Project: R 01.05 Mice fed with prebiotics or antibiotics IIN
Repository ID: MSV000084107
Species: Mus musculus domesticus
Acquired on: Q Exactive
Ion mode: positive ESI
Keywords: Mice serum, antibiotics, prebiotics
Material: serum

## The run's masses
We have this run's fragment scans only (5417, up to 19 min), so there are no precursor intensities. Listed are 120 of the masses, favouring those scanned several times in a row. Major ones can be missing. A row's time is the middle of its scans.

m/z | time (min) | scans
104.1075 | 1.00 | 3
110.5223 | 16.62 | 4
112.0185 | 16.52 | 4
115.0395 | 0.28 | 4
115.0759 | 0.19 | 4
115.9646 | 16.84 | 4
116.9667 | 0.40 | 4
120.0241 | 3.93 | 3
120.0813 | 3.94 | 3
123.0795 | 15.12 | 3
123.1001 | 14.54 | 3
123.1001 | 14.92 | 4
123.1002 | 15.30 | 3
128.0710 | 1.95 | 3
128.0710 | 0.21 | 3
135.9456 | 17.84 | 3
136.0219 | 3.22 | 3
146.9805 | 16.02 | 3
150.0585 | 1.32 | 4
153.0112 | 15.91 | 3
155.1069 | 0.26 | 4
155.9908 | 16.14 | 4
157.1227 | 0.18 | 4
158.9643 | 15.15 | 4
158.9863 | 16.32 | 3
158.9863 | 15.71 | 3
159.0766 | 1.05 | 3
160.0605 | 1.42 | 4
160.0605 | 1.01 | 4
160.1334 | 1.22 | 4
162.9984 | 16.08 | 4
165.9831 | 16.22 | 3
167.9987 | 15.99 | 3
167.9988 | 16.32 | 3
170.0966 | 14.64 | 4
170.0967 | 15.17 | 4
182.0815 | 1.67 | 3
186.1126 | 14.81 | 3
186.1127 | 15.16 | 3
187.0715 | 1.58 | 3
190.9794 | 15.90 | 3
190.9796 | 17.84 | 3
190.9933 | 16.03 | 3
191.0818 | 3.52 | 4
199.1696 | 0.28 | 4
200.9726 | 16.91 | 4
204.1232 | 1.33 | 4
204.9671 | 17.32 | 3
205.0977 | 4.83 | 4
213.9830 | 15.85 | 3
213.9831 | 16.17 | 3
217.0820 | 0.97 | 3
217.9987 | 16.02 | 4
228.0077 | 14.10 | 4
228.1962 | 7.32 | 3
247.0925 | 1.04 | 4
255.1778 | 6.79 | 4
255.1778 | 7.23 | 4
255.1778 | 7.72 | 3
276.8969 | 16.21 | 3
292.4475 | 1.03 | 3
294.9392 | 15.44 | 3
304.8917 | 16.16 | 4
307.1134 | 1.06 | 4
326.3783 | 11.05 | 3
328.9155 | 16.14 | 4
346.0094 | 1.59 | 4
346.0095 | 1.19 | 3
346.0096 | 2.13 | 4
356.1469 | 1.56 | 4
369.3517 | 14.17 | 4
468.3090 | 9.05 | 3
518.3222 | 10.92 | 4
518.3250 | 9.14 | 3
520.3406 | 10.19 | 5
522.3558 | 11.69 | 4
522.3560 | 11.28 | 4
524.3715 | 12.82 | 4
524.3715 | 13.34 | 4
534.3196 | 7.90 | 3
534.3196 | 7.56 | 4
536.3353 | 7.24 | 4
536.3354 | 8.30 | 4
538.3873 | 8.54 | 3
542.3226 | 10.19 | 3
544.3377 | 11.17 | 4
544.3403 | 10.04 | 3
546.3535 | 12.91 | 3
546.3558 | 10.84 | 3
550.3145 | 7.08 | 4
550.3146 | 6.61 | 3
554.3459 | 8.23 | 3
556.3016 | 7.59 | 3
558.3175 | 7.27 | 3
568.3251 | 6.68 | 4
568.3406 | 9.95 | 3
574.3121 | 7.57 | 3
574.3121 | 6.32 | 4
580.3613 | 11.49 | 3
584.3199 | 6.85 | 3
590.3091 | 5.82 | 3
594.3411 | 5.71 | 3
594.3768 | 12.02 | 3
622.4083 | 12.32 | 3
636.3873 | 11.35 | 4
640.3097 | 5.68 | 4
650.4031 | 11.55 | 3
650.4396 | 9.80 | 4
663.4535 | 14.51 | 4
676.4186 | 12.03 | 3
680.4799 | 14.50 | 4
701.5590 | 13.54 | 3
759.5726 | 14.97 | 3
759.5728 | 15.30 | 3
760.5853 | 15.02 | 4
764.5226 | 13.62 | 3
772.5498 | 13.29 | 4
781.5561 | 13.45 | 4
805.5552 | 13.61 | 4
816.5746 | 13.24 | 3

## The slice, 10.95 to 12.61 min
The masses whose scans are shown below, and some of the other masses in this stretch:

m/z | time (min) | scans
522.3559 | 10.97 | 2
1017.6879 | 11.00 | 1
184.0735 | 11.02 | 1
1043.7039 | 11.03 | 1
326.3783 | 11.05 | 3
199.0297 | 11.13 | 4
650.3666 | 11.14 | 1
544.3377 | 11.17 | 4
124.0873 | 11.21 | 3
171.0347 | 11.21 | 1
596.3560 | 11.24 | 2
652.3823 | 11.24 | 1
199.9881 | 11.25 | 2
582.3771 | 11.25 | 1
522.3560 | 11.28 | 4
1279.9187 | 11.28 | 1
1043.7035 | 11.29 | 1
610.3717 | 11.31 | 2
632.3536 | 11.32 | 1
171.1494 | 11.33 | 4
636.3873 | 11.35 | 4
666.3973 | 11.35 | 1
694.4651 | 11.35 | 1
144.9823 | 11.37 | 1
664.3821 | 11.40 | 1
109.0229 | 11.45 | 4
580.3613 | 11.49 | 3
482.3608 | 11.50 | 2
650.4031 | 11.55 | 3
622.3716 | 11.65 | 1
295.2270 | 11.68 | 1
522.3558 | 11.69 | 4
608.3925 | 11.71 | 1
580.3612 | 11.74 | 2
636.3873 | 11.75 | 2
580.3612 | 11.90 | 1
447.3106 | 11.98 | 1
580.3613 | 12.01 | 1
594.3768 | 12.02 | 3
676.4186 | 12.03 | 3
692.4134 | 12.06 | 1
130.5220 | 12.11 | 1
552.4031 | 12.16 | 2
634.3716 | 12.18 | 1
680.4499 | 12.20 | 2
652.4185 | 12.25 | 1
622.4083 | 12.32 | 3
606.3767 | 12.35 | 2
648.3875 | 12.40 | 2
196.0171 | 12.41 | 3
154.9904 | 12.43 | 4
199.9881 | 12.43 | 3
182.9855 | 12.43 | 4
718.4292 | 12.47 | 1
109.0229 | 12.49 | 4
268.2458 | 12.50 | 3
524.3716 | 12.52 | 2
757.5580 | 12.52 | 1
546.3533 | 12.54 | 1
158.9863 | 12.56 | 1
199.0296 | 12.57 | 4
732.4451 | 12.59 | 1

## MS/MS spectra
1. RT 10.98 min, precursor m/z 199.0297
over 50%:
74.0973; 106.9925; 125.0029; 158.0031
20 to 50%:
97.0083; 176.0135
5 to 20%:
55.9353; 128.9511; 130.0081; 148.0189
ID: Not annotated.

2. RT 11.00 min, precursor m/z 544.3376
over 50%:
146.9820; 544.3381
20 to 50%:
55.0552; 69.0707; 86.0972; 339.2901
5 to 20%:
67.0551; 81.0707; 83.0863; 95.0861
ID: Fragment formulas: 146.9820 C2H5NaO4P+, 86.0972 C5H12N+. Probably LPC 18:1, C26H52NO7P, as [M+Na]+. Confidence 0.88.

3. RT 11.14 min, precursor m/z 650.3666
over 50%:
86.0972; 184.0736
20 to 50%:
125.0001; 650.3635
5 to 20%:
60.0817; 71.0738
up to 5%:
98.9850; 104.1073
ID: Assigned ions: 184.0736 C5H15NO4P+, 125.0001 C2H6O4P+, 98.9850 H4O4P+, 86.0972 C5H12N+, 60.0817 C3H10N+. Best ion formula, uncertain: C31H57NO11P+. Confidence 0.79.

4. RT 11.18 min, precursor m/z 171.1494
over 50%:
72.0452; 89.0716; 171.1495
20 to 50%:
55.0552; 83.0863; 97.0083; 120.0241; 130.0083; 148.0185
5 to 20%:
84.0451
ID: Assigned product ions: 89.0716 C3H9N2O+, 72.0452 C3H6NO+, 55.0552 C4H7+. Likely formula C9H18N2O ([M+H]+, ion C9H19N2O+). Confidence 0.78.
Ranked candidates for C9H18N2O [M+H]+:
3-Cyclohexyl-1,1-dimethylurea, CN(C)C(=O)NC1CCCCC1 0.43
none of these 0.57

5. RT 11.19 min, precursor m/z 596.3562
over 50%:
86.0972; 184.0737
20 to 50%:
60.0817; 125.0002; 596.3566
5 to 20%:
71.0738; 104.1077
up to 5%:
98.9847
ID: Assigned ions: 184.0737 C5H15NO4P+, 86.0972 C5H12N+. Probably PC 20:1;O2, C28H54NO10P, as [M+H]+. Confidence 0.78.

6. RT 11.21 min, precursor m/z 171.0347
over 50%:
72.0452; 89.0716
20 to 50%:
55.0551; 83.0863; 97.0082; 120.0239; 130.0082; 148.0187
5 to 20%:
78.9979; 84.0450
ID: Small ions: 84.0450 C4H6NO+, 55.0551 C4H7+.

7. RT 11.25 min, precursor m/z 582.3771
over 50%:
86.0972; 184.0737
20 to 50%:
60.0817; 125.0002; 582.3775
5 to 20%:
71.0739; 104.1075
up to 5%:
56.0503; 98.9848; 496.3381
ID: Assigned ions: 184.0737 C5H15NO4P+, 125.0002 C2H6O4P+, 104.1075 C5H14NO+, 98.9848 H4O4P+, 86.0972 C5H12N+, 60.0817 C3H10N+. A weak lead: PC 20:0;O, C28H57NO9P, [M]+. Confidence 0.62.

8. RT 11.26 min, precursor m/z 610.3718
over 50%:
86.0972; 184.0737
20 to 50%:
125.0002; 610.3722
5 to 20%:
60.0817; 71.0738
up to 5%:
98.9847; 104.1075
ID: Assigned product ions: 184.0737 C5H15NO4P+, 125.0002 C2H6O4P+, 86.0972 C5H12N+. A weak lead: PC 21:1;O2, C29H56NO10P, [M+H]+. Confidence 0.97.

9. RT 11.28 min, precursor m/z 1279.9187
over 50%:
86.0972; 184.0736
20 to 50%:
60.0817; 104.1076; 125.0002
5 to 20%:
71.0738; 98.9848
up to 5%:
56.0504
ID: Small ions: 104.1076 C5H14NO+, 86.0972 C5H12N+, 60.0817 C3H10N+.

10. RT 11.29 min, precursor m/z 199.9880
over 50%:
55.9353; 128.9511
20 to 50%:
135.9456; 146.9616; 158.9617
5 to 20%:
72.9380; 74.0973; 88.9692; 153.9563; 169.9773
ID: Reads as inorganic or metal-containing ion. Confidence 0.80.

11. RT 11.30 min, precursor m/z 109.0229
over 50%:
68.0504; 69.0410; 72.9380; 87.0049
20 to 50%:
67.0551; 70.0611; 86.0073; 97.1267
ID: Reads as inorganic or metal-containing ion. This scan alone may not settle the call. Confidence 0.78.

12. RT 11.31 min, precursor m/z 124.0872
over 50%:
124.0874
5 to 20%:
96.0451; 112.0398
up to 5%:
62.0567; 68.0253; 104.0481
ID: Precursor loses C4H8 to 68.0253. Best ion formula, uncertain: C6H10N3+.

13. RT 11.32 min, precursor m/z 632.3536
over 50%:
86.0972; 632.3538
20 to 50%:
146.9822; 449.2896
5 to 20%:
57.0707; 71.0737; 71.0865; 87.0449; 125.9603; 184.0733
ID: Elutes with scan 8, and the two masses fit one molecule, C29H56NO10P, as [M+H]+ there and [M+Na]+ here. Peaks explained: 449.2896 C24H42NaO6+, 146.9822 C2H5NaO4P+, 87.0449 C4H7O2+, 86.0972 C5H12N+, 71.0865 C5H11+, 57.0707 C4H9+. Probably PC 21:1;O2, C29H56NO10P, as [M+Na]+. Confidence 0.81.

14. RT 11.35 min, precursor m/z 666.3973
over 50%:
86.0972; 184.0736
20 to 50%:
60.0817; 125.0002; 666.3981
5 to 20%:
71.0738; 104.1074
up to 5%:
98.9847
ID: Assigned ions: 184.0736 C5H15NO4P+, 86.0972 C5H12N+. Probably PC 24:2;O3, C32H60NO11P, as [M+H]+. Confidence 0.71.

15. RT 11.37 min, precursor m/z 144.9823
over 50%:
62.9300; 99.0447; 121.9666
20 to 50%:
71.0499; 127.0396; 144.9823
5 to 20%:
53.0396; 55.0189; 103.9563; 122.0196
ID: Reads as inorganic or metal-containing ion. This scan alone may not settle the call. Confidence 0.78.

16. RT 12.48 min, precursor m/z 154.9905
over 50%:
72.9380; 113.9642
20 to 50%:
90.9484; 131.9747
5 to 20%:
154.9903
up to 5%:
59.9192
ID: Reads as inorganic or metal-containing ion. Confidence 0.80.

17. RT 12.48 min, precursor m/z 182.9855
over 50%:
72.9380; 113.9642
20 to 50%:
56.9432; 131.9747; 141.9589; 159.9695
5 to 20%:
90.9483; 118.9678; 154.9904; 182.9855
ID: Reads as inorganic or metal-containing ion. Confidence 0.80.

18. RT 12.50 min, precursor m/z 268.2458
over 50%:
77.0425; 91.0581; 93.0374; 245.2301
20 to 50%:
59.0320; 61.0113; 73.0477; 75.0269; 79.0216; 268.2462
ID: No annotation.

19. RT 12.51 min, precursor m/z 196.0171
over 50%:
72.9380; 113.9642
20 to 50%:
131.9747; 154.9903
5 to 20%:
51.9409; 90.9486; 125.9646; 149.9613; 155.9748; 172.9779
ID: Reads as inorganic or metal-containing ion. Confidence 0.80.

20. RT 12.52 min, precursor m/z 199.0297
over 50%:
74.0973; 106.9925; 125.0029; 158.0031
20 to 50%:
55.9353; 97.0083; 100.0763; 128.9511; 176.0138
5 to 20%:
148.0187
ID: Unknown.

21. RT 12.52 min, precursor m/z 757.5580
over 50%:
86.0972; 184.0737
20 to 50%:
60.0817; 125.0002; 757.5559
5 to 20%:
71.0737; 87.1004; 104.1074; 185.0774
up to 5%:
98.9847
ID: Lipid PC 34:3 (C42H78NO8P, [M+H]+); chains and positions are not fixed. The selected precursor is its M+1 isotope peak. Confidence 0.92.

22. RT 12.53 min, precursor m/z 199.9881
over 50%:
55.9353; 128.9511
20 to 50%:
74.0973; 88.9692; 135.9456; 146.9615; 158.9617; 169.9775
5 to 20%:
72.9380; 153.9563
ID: Reads as inorganic or metal-containing ion. Confidence 0.80.

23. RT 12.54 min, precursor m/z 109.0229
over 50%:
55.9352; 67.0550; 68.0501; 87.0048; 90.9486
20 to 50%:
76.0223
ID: Reads as inorganic or metal-containing ion. This scan alone may not settle the call. Confidence 0.78.

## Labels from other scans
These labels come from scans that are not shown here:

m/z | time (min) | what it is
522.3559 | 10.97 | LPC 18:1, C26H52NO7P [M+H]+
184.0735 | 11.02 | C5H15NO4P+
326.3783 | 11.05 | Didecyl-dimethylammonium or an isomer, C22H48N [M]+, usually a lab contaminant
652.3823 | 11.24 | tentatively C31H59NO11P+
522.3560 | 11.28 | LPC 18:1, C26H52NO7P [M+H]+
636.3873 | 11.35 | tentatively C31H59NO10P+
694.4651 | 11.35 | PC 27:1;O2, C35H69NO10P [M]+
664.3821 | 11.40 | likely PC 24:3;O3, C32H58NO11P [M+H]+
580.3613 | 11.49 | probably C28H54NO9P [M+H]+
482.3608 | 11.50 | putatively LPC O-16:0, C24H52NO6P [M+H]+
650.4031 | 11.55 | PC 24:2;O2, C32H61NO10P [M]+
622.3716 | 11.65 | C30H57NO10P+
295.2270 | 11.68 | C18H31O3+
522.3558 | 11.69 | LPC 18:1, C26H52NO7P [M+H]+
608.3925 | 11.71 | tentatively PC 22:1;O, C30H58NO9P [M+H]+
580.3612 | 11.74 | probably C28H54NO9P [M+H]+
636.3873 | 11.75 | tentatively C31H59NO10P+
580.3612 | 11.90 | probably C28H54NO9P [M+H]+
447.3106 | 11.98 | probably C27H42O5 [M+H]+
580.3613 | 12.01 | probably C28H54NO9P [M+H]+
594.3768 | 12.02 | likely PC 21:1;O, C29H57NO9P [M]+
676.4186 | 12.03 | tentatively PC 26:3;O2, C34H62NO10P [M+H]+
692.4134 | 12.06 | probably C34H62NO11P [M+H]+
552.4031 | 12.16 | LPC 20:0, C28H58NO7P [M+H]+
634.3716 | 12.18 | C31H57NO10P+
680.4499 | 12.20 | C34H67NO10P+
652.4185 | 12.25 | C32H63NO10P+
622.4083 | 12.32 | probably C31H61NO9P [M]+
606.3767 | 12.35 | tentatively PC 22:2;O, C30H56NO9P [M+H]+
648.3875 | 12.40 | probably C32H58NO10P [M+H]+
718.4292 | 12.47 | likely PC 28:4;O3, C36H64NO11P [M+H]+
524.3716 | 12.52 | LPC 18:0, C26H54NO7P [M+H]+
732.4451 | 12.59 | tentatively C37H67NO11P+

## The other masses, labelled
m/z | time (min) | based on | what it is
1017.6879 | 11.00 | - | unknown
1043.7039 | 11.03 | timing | probably [2M+H]+ of the molecule that gives 522.3559 (LPC 18:1)
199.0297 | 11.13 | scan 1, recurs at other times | unknown (perhaps background, or a peak's tail)
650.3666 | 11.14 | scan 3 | tentatively C31H57NO11P+
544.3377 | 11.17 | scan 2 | likely LPC 18:1, C26H52NO7P [M+Na]+
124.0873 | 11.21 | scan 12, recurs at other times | tentatively C6H10N3+ (perhaps background, or a peak's tail)
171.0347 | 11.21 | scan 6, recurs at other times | unknown (perhaps background, or a peak's tail)
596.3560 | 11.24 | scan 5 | likely PC 20:1;O2, C28H54NO10P [M+H]+
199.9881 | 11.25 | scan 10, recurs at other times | probably an inorganic or metal-containing ion (perhaps background, or a peak's tail)
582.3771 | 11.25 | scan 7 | tentatively PC 20:0;O, C28H57NO9P [M]+
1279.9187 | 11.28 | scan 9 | unknown
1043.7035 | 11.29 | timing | probably [2M+H]+ of the molecule that gives 522.3560 (LPC 18:1)
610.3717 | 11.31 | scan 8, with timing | probably [M+H]+ of the molecule that gives 632.3536 (likely PC 21:1;O2)
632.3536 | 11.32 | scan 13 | likely PC 21:1;O2, C29H56NO10P [M+Na]+
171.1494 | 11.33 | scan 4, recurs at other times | probably C9H18N2O [M+H]+ (perhaps background, or a peak's tail)
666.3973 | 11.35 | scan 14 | likely PC 24:2;O3, C32H60NO11P [M+H]+
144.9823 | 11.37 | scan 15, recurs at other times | probably an inorganic or metal-containing ion (perhaps background, or a peak's tail)
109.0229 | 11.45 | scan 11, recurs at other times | probably an inorganic or metal-containing ion (perhaps background, or a peak's tail)
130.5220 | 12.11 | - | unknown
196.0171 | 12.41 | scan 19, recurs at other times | probably an inorganic or metal-containing ion (perhaps background, or a peak's tail)
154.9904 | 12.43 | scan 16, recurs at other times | probably an inorganic or metal-containing ion (perhaps background, or a peak's tail)
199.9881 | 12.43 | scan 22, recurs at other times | probably an inorganic or metal-containing ion (perhaps background, or a peak's tail)
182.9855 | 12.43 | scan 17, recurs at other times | probably an inorganic or metal-containing ion (perhaps background, or a peak's tail)
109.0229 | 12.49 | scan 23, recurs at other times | probably an inorganic or metal-containing ion (perhaps background, or a peak's tail)
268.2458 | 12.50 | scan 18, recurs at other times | unknown (perhaps background, or a peak's tail)
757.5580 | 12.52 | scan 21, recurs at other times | perhaps an isotope peak of C42H79NO8P+ (perhaps background, or a peak's tail)
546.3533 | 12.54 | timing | probably [M+Na]+ of the molecule that gives 524.3716 (LPC 18:0)
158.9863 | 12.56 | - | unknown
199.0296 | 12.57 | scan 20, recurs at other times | unknown (perhaps background, or a peak's tail)

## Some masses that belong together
- At 10.97 min, 2 masses probably come from one molecule, LPC 18:1 (C26H52NO7P): 522.3559 [M+H]+ and 1043.7039 [2M+H]+.
- At 11.28 min, 2 masses probably come from one molecule, LPC 18:1 (C26H52NO7P): 522.3560 [M+H]+ and 1043.7035 [2M+H]+.
- At 11.32 min, 2 masses probably come from one molecule, likely PC 21:1;O2 (C29H56NO10P): 632.3536 [M+Na]+ and 610.3717 [M+H]+.
- At 12.52 min, 2 masses probably come from one molecule, LPC 18:0 (C26H54NO7P): 524.3716 [M+H]+ and 546.3533 [M+Na]+.